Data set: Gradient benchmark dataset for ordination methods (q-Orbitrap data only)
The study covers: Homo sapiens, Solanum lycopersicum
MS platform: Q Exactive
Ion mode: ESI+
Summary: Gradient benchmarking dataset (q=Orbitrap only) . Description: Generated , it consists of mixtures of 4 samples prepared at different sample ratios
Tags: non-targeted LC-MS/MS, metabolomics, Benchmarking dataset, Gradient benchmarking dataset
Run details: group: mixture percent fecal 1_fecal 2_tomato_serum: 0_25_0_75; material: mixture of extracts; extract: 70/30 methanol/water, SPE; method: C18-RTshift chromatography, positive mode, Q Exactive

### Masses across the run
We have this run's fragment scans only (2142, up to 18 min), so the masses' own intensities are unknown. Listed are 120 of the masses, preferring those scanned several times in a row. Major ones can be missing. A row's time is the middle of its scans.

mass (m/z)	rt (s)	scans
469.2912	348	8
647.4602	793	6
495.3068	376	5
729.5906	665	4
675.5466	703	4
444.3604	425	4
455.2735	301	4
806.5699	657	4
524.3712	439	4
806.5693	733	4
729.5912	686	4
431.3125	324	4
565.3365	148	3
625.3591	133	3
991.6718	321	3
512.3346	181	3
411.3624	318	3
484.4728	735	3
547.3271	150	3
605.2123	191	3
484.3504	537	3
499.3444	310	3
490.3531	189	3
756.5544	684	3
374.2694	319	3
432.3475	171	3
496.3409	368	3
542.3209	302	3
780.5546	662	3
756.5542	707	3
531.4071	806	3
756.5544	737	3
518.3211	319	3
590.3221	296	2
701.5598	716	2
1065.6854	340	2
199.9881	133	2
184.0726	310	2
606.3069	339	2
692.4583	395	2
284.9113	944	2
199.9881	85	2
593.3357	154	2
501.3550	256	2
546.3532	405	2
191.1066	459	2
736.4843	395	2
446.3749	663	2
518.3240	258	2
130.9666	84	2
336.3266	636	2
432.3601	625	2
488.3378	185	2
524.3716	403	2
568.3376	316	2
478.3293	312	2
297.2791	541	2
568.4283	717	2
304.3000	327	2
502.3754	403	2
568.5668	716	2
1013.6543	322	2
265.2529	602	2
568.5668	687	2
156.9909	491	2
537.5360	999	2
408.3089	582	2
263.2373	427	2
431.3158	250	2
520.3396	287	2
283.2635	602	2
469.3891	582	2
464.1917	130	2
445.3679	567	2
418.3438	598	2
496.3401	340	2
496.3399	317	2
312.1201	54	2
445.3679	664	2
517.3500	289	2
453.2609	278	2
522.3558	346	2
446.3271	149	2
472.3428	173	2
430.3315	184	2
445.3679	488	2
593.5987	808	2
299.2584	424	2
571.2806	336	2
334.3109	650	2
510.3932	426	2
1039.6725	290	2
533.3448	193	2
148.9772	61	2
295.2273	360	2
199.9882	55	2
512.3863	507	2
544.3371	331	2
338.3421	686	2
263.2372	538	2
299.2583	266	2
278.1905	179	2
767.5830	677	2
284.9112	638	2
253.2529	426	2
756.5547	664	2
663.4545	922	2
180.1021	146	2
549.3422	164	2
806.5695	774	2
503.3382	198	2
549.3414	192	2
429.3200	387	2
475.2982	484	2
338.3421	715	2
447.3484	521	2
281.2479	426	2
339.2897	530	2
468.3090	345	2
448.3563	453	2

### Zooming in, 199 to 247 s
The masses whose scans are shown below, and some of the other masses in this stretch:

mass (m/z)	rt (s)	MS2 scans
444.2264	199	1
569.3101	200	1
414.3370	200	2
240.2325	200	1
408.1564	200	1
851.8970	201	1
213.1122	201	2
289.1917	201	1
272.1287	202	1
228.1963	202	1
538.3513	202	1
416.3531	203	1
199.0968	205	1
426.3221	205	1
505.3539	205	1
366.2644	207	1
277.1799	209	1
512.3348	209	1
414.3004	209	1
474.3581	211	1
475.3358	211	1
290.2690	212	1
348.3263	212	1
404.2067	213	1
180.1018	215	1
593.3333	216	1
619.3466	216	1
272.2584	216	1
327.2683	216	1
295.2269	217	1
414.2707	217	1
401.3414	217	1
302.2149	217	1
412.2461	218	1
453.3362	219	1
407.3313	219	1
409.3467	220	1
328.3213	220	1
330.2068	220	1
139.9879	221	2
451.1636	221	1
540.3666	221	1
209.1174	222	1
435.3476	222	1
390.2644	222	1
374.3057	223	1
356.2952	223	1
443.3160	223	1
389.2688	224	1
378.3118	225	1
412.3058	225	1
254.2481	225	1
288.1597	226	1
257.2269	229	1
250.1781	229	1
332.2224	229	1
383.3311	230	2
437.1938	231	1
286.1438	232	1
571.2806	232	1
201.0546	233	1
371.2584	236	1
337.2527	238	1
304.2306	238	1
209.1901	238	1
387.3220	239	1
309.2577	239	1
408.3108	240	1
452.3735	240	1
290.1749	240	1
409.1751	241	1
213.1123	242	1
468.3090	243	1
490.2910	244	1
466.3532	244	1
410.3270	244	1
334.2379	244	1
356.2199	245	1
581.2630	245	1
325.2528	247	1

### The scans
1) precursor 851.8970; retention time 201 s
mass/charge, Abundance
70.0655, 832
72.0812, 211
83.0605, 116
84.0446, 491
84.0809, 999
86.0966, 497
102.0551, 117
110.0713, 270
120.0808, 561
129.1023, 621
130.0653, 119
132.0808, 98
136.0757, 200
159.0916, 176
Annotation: Small ions: 159.0916 C10H11N2+, 136.0757 C8H10NO+, 132.0808 C9H10N+, 130.0653 C9H8N+, 129.1023 C6H13N2O+, 120.0808 C8H10N+, 110.0713 C5H8N3+, 102.0551 C4H8NO2+, 86.0966 C5H12N+, 84.0809 C5H10N+, 84.0446 C4H6NO+, 83.0605 C4H7N2+, 72.0812 C4H10N+, 70.0655 C4H8N+. Formula: undetermined. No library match.

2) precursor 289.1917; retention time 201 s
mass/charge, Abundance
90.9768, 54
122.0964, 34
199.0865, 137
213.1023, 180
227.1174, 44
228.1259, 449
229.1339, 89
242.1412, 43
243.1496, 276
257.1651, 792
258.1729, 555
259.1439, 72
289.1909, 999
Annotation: Tentative composition C17H25N2O2+.
Assigned peaks: 289.1909 precursor; 259.1439 C15H19N2O2+; 258.1729 C16H22N2O+•; 257.1651 C16H21N2O+; 243.1496 C15H19N2O+; 229.1339 C14H17N2O+; 228.1259 C14H16N2O+•; 227.1174 C14H15N2O+; 122.0964 C8H12N+

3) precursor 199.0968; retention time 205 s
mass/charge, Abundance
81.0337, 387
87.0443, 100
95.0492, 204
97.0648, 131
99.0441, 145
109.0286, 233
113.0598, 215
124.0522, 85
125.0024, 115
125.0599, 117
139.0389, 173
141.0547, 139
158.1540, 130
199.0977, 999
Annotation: Ion C10H15O4+, likely [M+H]+ of C10H14O4; structure open.
Candidates for C10H14O4 [M+H]+, with the chance of each: 2-[5-(methoxymethyl)furan-2-yl]-1,3-dioxane, COCc1ccc(C2OCCCO2)o1 (0.19); other (0.81)
Assigned peaks: 199.0977 precursor; 141.0547 C7H9O3+; 139.0389 C7H7O3+; 125.0599 C7H9O2+; 124.0522 C7H8O2+•; 113.0598 C6H9O2+; 109.0286 C6H5O2+; 99.0441 C5H7O2+; 97.0648 C6H9O+; 95.0492 C6H7O+; 87.0443 C4H7O2+; 81.0337 C5H5O+

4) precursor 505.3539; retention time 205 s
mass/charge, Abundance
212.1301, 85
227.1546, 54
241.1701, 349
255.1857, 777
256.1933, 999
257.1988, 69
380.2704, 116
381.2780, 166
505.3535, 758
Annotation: Ranked ion formulas (unconfirmed): C31H45N4O2+, score 0.18. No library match.

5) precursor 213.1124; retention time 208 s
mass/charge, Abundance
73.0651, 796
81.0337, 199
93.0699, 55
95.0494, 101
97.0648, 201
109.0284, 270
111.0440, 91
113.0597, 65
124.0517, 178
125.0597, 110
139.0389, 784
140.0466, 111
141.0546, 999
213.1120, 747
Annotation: Ion C11H17O4+, likely [M+H]+ of C11H16O4; structure open.
Assigned peaks: 213.1120 precursor; 141.0546 C7H9O3+; 140.0466 C7H8O3+•; 139.0389 C7H7O3+; 125.0597 C7H9O2+; 124.0517 C7H8O2+•; 113.0597 C6H9O2+; 111.0440 C6H7O2+; 109.0284 C6H5O2+; 97.0648 C6H9O+; 95.0494 C6H7O+; 93.0699 C7H9+; 81.0337 C5H5O+; 73.0651 C4H9O+

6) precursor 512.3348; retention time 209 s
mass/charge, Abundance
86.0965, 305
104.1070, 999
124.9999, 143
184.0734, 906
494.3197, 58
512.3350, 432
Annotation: A weak lead: LPC 16:0;O, C24H50NO8P, [M+H]+.
Assigned peaks: 512.3350 precursor; 184.0734 C5H15NO4P+; 124.9999 C2H6O4P+; 104.1070 C5H14NO+; 86.0965 C5H12N+

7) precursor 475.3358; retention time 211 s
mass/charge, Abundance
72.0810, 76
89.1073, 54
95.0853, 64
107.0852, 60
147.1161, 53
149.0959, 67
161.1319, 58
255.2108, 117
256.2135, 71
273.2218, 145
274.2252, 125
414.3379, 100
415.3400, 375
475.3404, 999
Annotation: Small ions: 161.1319 C12H17+, 149.0959 C10H13O+, 107.0852 C8H11+, 95.0853 C7H11+, 89.1073 C4H13N2+, 72.0810 C4H10N+. Formula: undetermined. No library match.

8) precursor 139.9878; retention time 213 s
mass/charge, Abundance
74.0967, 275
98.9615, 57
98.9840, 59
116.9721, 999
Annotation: Likely inorganic or metal-containing ion.

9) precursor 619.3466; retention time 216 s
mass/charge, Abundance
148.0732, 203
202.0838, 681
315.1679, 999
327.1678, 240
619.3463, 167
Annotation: Tentatively Stercobilinogen, CCC1C(=O)NC(Cc2[nH]c(Cc3[nH]c(CC4NC(=O)C(C)C4CC)c(C)c3CCC(=O)O)c(CCC(=O)O)c2C)C1C or a related isomer (C33H48N4O6, [M+Na]+).
Candidates for C33H48N4O6 [M+Na]+, with the chance of each: Stercobilinogen, CCC1C(=O)NC(Cc2[nH]c(Cc3[nH]c(CC4NC(=O)C(C)C4CC)c(C)c3CCC(=O)O)c(CCC(=O)O)c2C)C1C (0.45); other (0.55)
Assigned peaks: 619.3463 precursor; 327.1678 C17H24N2NaO3+; 315.1679 C16H24N2NaO3+; 202.0838 C10H13NNaO2+; 148.0732 C7H11NNaO+

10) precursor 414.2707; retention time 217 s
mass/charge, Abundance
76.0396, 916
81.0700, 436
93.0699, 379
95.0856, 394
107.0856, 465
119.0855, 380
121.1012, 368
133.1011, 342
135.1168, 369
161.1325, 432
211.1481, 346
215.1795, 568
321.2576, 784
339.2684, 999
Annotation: Small ions: 161.1325 C12H17+, 135.1168 C10H15+, 133.1011 C10H13+, 121.1012 C9H13+, 119.0855 C9H11+, 107.0856 C8H11+, 95.0856 C7H11+, 93.0699 C7H9+, 81.0700 C6H9+, 76.0396 C2H6NO2+. Formula: undetermined. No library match.

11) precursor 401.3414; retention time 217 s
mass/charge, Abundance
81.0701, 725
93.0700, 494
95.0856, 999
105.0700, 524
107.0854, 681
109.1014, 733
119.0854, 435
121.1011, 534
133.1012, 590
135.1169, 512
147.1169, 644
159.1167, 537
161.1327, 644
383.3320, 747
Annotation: The ion is C27H45O2+. Class: Steroids and steroid derivatives.
Candidates for C27H44O2 [M+H]+, with the chance of each: CC(CCCC1(O)CC1)C1CCC2C3CC=C4CC(O)CCC4(C)C3CCC12C (0.04); CC(CO)CC=CC(C)C1CCC2C3CC=C4CC(O)CCC4(C)C3CCC12C (in silico) (0.04); Calcidiol, C=C1CCC(O)CC1=CC=C1CCCC2(C)C1CCC2C(C)CCCC(C)(C)O (0.03); other (0.89)
Assigned peaks: 383.3320 C27H43O+; 161.1327 C12H17+; 159.1167 C12H15+; 147.1169 C11H15+; 135.1169 C10H15+; 133.1012 C10H13+; 121.1011 C9H13+; 119.0854 C9H11+; 109.1014 C8H13+; 107.0854 C8H11+; 105.0700 C8H9+; 95.0856 C7H11+; 93.0700 C7H9+; 81.0701 C6H9+

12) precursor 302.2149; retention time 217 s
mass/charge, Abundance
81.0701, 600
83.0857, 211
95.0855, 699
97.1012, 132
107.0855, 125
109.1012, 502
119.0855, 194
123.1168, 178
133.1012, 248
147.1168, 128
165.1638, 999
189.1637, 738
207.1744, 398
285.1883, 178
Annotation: Tentative composition C16H32NO2S+.
Assigned peaks: 285.1883 C16H29O2S+; 207.1744 C14H23O+; 189.1637 C14H21+; 165.1638 C12H21+; 147.1168 C11H15+; 133.1012 C10H13+; 123.1168 C9H15+; 119.0855 C9H11+; 109.1012 C8H13+; 107.0855 C8H11+; 97.1012 C7H13+; 95.0855 C7H11+; 83.0857 C6H11+; 81.0701 C6H9+

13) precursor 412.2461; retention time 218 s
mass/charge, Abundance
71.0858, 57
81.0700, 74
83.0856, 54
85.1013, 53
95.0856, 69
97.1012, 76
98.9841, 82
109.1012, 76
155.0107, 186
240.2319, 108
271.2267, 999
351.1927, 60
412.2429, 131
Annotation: Level 3: LPE 13:0 | C18H38NO7P | [M+H]+.
Assigned peaks: 412.2429 precursor; 351.1927 C16H32O6P+; 271.2267 C16H31O3+; 240.2319 C15H30NO+; 155.0107 C3H8O5P+; 109.1012 C8H13+; 98.9841 H4O4P+; 97.1012 C7H13+; 95.0856 C7H11+; 85.1013 C6H13+; 83.0856 C6H11+; 81.0700 C6H9+; 71.0858 C5H11+

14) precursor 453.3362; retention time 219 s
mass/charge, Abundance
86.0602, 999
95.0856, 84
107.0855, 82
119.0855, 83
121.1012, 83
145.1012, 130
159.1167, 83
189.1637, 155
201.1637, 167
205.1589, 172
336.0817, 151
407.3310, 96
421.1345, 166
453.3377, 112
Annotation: The ion is C30H45O3+. Some main peaks are unassigned, so the spectrum may be mixed.

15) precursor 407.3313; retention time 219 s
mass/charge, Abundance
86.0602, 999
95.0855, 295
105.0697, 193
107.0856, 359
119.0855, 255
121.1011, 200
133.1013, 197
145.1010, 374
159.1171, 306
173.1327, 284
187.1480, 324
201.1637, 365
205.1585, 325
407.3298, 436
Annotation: The ion is C29H43O+.
Assigned peaks: 407.3298 precursor; 205.1585 C14H21O+; 201.1637 C15H21+; 187.1480 C14H19+; 173.1327 C13H17+; 159.1171 C12H15+; 145.1010 C11H13+; 133.1013 C10H13+; 121.1011 C9H13+; 119.0855 C9H11+; 107.0856 C8H11+; 105.0697 C8H9+; 95.0855 C7H11+

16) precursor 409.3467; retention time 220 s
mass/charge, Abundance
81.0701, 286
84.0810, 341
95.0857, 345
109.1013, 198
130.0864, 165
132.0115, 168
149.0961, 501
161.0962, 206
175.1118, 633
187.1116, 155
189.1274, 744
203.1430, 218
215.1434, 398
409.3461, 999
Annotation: Small ions: 149.0961 C10H13O+, 130.0864 C6H12NO2+, 109.1013 C8H13+, 95.0857 C7H11+, 84.0810 C5H10N+, 81.0701 C6H9+. Formula: undetermined. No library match.

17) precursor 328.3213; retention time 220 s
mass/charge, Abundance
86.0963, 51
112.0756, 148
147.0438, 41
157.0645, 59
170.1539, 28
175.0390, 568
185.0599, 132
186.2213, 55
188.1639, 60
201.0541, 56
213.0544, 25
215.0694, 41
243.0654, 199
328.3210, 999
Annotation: Tentative composition C20H42NO2+.

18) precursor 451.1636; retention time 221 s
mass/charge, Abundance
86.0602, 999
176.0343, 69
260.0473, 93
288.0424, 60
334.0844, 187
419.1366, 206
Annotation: Ion C22H28ClN2O6+, likely [M+H]+ of C22H27ClN2O6; structure open.
Candidates for C22H27ClN2O6 [M+H]+, with the chance of each: CCOC(=O)C1=C(COCCNC(C)=O)N=C(C)C(C(=O)OC)C1c1ccccc1Cl (in silico) (0.22); other (0.78)
Assigned peaks: 419.1366 C21H24ClN2O5+; 334.0844 C17H17ClNO4+; 288.0424 C15H11ClNO3+; 260.0473 C14H11ClNO2+; 176.0343 C9H6NO3+; 86.0602 C4H8NO+

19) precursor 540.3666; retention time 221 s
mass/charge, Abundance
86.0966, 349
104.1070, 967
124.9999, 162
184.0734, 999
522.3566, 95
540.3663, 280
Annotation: Ion C26H55NO8P+, likely [M+H]+ of C26H54NO8P; structure open. Class: Glycerophospholipids.
Assigned peaks: 540.3663 precursor; 522.3566 C26H53NO7P+; 184.0734 C5H15NO4P+; 124.9999 C2H6O4P+; 104.1070 C5H14NO+; 86.0966 C5H12N+

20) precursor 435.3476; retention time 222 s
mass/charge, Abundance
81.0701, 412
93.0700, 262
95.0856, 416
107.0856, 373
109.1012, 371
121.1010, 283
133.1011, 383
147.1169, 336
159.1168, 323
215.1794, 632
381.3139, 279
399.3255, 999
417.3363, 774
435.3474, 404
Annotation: The ion is C27H47O4+. Class: Steroids and steroid derivatives.
Assigned peaks: 435.3474 precursor; 417.3363 C27H45O3+; 399.3255 C27H43O2+; 381.3139 C27H41O+; 215.1794 C16H23+; 159.1168 C12H15+; 147.1169 C11H15+; 133.1011 C10H13+; 121.1010 C9H13+; 109.1012 C8H13+; 107.0856 C8H11+; 95.0856 C7H11+; 93.0700 C7H9+; 81.0701 C6H9+

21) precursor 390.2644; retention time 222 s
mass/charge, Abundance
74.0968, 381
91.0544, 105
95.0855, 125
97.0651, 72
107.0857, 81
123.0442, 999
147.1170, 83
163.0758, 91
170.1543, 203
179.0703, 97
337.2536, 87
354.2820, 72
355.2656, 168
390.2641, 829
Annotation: The ion is C23H36NO4+.
Assigned peaks: 390.2641 precursor; 179.0703 C10H11O3+; 170.1543 C10H20NO+; 163.0758 C10H11O2+; 147.1170 C11H15+; 123.0442 C7H7O2+; 107.0857 C8H11+; 97.0651 C6H9O+; 95.0855 C7H11+; 91.0544 C7H7+; 74.0968 C4H12N+

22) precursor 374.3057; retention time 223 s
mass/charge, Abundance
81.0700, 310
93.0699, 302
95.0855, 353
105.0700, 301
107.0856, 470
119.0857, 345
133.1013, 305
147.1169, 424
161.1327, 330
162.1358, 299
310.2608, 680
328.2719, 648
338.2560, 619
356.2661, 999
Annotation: Small ions: 161.1327 C12H17+, 147.1169 C11H15+, 133.1013 C10H13+, 119.0857 C9H11+, 107.0856 C8H11+, 105.0700 C8H9+, 95.0855 C7H11+, 93.0699 C7H9+, 81.0700 C6H9+. Formula: undetermined. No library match.

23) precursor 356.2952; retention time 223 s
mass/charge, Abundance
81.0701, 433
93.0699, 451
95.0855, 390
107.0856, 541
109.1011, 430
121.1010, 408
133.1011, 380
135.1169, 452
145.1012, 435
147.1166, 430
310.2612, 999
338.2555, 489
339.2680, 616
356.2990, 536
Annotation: Tentative composition C24H38NO+.
Candidates, with the chance of each: CC(CCC(N)=O)C1CCC2C3CCC4CC(O)CCC4(C)C3CC(O)C12C as [M+H-2H2O]+ (0.25); CC(CCC(N)=O)C1CCC2C3CC=C4CC(O)CCC4(C)C3CCC12C as [M+H-H2O]+ (0.03); other (0.72)
Assigned peaks: 356.2990 precursor; 339.2680 C24H35O+; 147.1166 C11H15+; 145.1012 C11H13+; 135.1169 C10H15+; 133.1011 C10H13+; 121.1010 C9H13+; 109.1011 C8H13+; 107.0856 C8H11+; 95.0855 C7H11+; 93.0699 C7H9+; 81.0701 C6H9+

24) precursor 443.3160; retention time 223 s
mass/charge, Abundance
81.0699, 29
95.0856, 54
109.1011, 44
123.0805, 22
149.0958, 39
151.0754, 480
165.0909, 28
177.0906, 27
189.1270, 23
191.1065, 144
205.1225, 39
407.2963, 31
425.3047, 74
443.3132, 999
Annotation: The ion is C28H43O4+. Class: Prenol lipids.
Assigned peaks: 443.3132 precursor; 425.3047 C28H41O3+; 205.1225 C13H17O2+; 191.1065 C12H15O2+; 189.1270 C13H17O+; 177.0906 C11H13O2+; 165.0909 C10H13O2+; 151.0754 C9H11O2+; 149.0958 C10H13O+; 123.0805 C8H11O+; 109.1011 C8H13+; 95.0856 C7H11+; 81.0699 C6H9+

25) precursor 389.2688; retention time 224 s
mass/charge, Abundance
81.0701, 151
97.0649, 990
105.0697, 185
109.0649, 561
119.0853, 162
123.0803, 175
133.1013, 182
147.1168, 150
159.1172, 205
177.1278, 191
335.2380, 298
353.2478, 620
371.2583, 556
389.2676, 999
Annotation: Tentatively 12beta-Hydroxy-3-oxochol-4-en-24-oic Acid, CC(CCC(=O)O)C1CCC2C3CCC4=CC(=O)CCC4(C)C3CC(O)C12C or a related isomer (C24H36O4, [M+H]+). Class: Steroids and steroid derivatives.
Candidates for C24H36O4 [M+H]+, with the chance of each: 12beta-Hydroxy-3-oxochol-4-en-24-oic Acid, CC(CCC(=O)O)C1CCC2C3CCC4=CC(=O)CCC4(C)C3CC(O)C12C (0.34); 7alpha-hydroxy-3-oxochol-4-en-24-oate, CC(CCC(=O)O)C1CCC2C3C(O)CC4=CC(=O)CCC4(C)C3CCC12C (0.09); CC(CCC(=O)O)C1CCC2C3CCC4=CC(=O)CCC4(C)C3(O)CCC12C (0.06); 6beta-Hydroxy-3-oxochol-4-en-24-oic Acid, CC(CCC(=O)O)C1CCC2C3CC(O)C4=CC(=O)CCC4(C)C3CCC12C (0.06); other (0.45)
Assigned peaks: 389.2676 precursor; 371.2583 C24H35O3+; 353.2478 C24H33O2+; 335.2380 C24H31O+; 177.1278 C12H17O+; 159.1172 C12H15+; 147.1168 C11H15+; 133.1013 C10H13+; 123.0803 C8H11O+; 119.0853 C9H11+; 109.0649 C7H9O+; 105.0697 C8H9+; 97.0649 C6H9O+; 81.0701 C6H9+

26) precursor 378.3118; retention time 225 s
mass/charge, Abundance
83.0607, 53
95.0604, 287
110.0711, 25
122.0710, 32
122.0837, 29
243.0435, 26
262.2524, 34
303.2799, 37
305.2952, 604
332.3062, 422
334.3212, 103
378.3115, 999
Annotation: Neutral losses: CO2 to 334.3212, CH2O2 to 332.3062. Ranked ion formulas (unconfirmed): C22H40N3O2+, score 0.87. The first would be C22H39N3O2 as [M+H]+. Under C22H40N3O2+: assigned product ions: 334.3212 C21H40N3+, 332.3062 C21H38N3+, 305.2952 C20H37N2+, 303.2799 C20H35N2+, 262.2524 C18H32N+, 122.0710 C6H8N3+, 110.0711 C5H8N3+, 95.0604 C5H7N2+, 83.0607 C4H7N2+. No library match.

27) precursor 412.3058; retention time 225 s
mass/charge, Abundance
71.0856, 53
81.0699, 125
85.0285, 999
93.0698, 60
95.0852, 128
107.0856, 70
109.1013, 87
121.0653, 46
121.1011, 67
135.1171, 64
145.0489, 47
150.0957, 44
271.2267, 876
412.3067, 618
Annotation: The ion is C23H42NO5+.
Assigned peaks: 412.3067 precursor; 271.2267 C16H31O3+; 145.0489 C6H9O4+; 135.1171 C10H15+; 121.1011 C9H13+; 121.0653 C8H9O+; 109.1013 C8H13+; 107.0856 C8H11+; 95.0852 C7H11+; 93.0698 C7H9+; 85.0285 C4H5O2+; 81.0699 C6H9+; 71.0856 C5H11+

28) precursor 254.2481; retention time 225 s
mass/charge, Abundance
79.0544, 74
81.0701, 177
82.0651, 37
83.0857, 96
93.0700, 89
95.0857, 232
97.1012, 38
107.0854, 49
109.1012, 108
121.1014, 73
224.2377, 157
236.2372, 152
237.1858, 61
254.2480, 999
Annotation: The ion is C16H32NO+.
Assigned peaks: 254.2480 precursor; 236.2372 C16H30N+; 224.2377 C15H30N+; 121.1014 C9H13+; 109.1012 C8H13+; 107.0854 C8H11+; 97.1012 C7H13+; 95.0857 C7H11+; 93.0700 C7H9+; 83.0857 C6H11+; 82.0651 C5H8N+; 81.0701 C6H9+; 79.0544 C6H7+

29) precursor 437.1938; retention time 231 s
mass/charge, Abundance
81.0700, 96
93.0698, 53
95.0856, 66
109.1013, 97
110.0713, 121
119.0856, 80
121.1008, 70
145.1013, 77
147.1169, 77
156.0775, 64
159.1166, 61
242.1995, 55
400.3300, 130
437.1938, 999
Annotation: Tentative composition C24H30NaO6+.
Assigned peaks: 437.1938 precursor; 159.1166 C12H15+; 147.1169 C11H15+; 145.1013 C11H13+; 121.1008 C9H13+; 119.0856 C9H11+; 109.1013 C8H13+; 95.0856 C7H11+; 93.0698 C7H9+; 81.0700 C6H9+

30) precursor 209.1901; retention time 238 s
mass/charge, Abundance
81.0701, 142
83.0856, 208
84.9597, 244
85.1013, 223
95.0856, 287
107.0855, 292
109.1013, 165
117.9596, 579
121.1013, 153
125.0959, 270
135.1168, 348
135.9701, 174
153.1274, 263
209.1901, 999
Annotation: The ion is C14H25O+.
Assigned peaks: 209.1901 precursor; 153.1274 C10H17O+; 135.1168 C10H15+; 125.0959 C8H13O+; 121.1013 C9H13+; 109.1013 C8H13+; 107.0855 C8H11+; 95.0856 C7H11+; 85.1013 C6H13+; 83.0856 C6H11+; 81.0701 C6H9+

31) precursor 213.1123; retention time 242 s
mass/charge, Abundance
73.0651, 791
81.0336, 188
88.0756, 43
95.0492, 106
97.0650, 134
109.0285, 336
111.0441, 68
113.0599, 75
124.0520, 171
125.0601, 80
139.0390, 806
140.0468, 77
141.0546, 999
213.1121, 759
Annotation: Ion C11H17O4+, likely [M+H]+ of C11H16O4; structure open.
Assigned peaks: 213.1121 precursor; 141.0546 C7H9O3+; 139.0390 C7H7O3+; 125.0601 C7H9O2+; 124.0520 C7H8O2+•; 113.0599 C6H9O2+; 111.0441 C6H7O2+; 109.0285 C6H5O2+; 97.0650 C6H9O+; 95.0492 C6H7O+; 81.0336 C5H5O+; 73.0651 C4H9O+

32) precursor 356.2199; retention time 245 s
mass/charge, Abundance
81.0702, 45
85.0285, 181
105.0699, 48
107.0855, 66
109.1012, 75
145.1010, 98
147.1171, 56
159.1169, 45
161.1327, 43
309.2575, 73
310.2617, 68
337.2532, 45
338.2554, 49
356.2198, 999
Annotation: Ion C20H31NNaO3+, likely [M+Na]+ of C20H31NO3; structure open. Class: Piperidines. Another ion of the same compound would help confirm this.
Assigned peaks: 356.2198 precursor; 161.1327 C12H17+; 159.1169 C12H15+; 147.1171 C11H15+; 145.1010 C11H13+; 109.1012 C8H13+; 107.0855 C8H11+; 105.0699 C8H9+; 85.0285 C4H5O2+; 81.0702 C6H9+

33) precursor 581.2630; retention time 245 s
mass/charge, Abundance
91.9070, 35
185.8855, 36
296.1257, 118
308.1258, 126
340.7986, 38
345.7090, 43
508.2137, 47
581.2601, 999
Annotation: Tentative composition C33H38N2NaO6+.
Assigned peaks: 581.2601 precursor; 508.2137 C32H30NO5+; 308.1258 C17H19NNaO3+; 296.1257 C16H19NNaO3+

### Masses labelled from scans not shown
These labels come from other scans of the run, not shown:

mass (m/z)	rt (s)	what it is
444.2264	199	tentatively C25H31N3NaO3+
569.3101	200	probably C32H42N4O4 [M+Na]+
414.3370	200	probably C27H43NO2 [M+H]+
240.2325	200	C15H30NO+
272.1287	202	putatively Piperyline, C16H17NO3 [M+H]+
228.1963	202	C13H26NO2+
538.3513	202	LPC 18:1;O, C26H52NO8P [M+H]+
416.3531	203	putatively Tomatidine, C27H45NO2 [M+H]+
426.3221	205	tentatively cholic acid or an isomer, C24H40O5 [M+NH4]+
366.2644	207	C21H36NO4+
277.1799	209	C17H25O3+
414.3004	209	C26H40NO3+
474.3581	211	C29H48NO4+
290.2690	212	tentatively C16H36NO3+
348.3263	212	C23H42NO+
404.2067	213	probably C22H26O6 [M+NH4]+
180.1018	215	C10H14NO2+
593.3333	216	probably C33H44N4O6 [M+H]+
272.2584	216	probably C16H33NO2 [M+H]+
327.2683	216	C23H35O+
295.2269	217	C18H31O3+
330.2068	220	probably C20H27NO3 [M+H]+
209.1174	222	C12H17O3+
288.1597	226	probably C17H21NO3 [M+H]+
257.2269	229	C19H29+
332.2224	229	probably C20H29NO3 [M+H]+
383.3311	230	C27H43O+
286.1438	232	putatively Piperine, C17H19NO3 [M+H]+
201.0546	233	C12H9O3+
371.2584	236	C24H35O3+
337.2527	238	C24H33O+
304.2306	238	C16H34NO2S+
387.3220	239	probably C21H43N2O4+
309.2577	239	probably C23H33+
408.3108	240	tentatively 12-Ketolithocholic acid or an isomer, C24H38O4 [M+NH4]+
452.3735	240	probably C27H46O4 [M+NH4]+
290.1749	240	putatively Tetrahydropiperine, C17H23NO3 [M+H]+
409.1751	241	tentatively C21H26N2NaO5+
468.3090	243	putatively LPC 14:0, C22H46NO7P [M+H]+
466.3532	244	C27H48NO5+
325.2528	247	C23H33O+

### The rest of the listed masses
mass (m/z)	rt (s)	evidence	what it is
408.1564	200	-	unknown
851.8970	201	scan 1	unknown
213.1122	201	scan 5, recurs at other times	probably C11H16O4 [M+H]+ (perhaps background, or a peak's tail)
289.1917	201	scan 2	tentatively C17H25N2O2+
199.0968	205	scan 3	probably C10H14O4 [M+H]+
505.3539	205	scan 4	unknown
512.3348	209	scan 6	tentatively LPC 16:0;O, C24H50NO8P [M+H]+
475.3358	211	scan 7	unknown
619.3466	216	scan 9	tentatively Stercobilinogen or an isomer, C33H48N4O6 [M+Na]+
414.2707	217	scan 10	unknown
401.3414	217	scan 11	C27H45O2+
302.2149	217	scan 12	tentatively C16H32NO2S+
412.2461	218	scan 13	LPE 13:0, C18H38NO7P [M+H]+
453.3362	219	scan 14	probably C30H45O3+ (the spectrum may be mixed)
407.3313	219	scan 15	C29H43O+
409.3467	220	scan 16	unknown
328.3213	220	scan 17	tentatively C20H42NO2+
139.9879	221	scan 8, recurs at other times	probably an inorganic or metal-containing ion (perhaps background, or a peak's tail)
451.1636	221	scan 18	probably C22H27ClN2O6 [M+H]+
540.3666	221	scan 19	probably C26H54NO8P [M+H]+
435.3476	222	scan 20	C27H47O4+
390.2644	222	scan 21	C23H36NO4+
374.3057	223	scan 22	unknown
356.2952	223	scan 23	tentatively C24H38NO+
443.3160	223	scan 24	C28H43O4+
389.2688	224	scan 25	tentatively 12beta-Hydroxy-3-oxochol-4-en-24-oic Acid or an isomer, C24H36O4 [M+H]+
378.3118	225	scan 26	unknown
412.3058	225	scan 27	C23H42NO5+
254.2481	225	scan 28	C16H32NO+
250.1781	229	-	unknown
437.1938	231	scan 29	tentatively C24H30NaO6+
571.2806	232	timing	probably [2M+H]+ of the molecule that gives 286.1438 (putatively Piperine)
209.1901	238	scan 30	C14H25O+
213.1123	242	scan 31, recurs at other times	probably C11H16O4 [M+H]+ (perhaps background, or a peak's tail)
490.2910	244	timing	probably [M+Na]+ of the molecule that gives 468.3090 (putatively LPC 14:0)
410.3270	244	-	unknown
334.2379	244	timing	probably [M+H]+ of the molecule that gives 356.2199 (C20H31NO3)
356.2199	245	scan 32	probably C20H31NO3 [M+Na]+
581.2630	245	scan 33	tentatively C33H38N2NaO6+

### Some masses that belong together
- At 232 s, 2 masses probably come from one molecule, putatively Piperine (C17H19NO3): 286.1438 [M+H]+ and 571.2806 [2M+H]+.
- At 243 s, 2 masses probably come from one molecule, putatively LPC 14:0 (C22H46NO7P): 468.3090 [M+H]+ and 490.2910 [M+Na]+.
- At 245 s, 2 masses probably come from one molecule, C20H31NO3: 356.2199 [M+Na]+ and 334.2379 [M+H]+.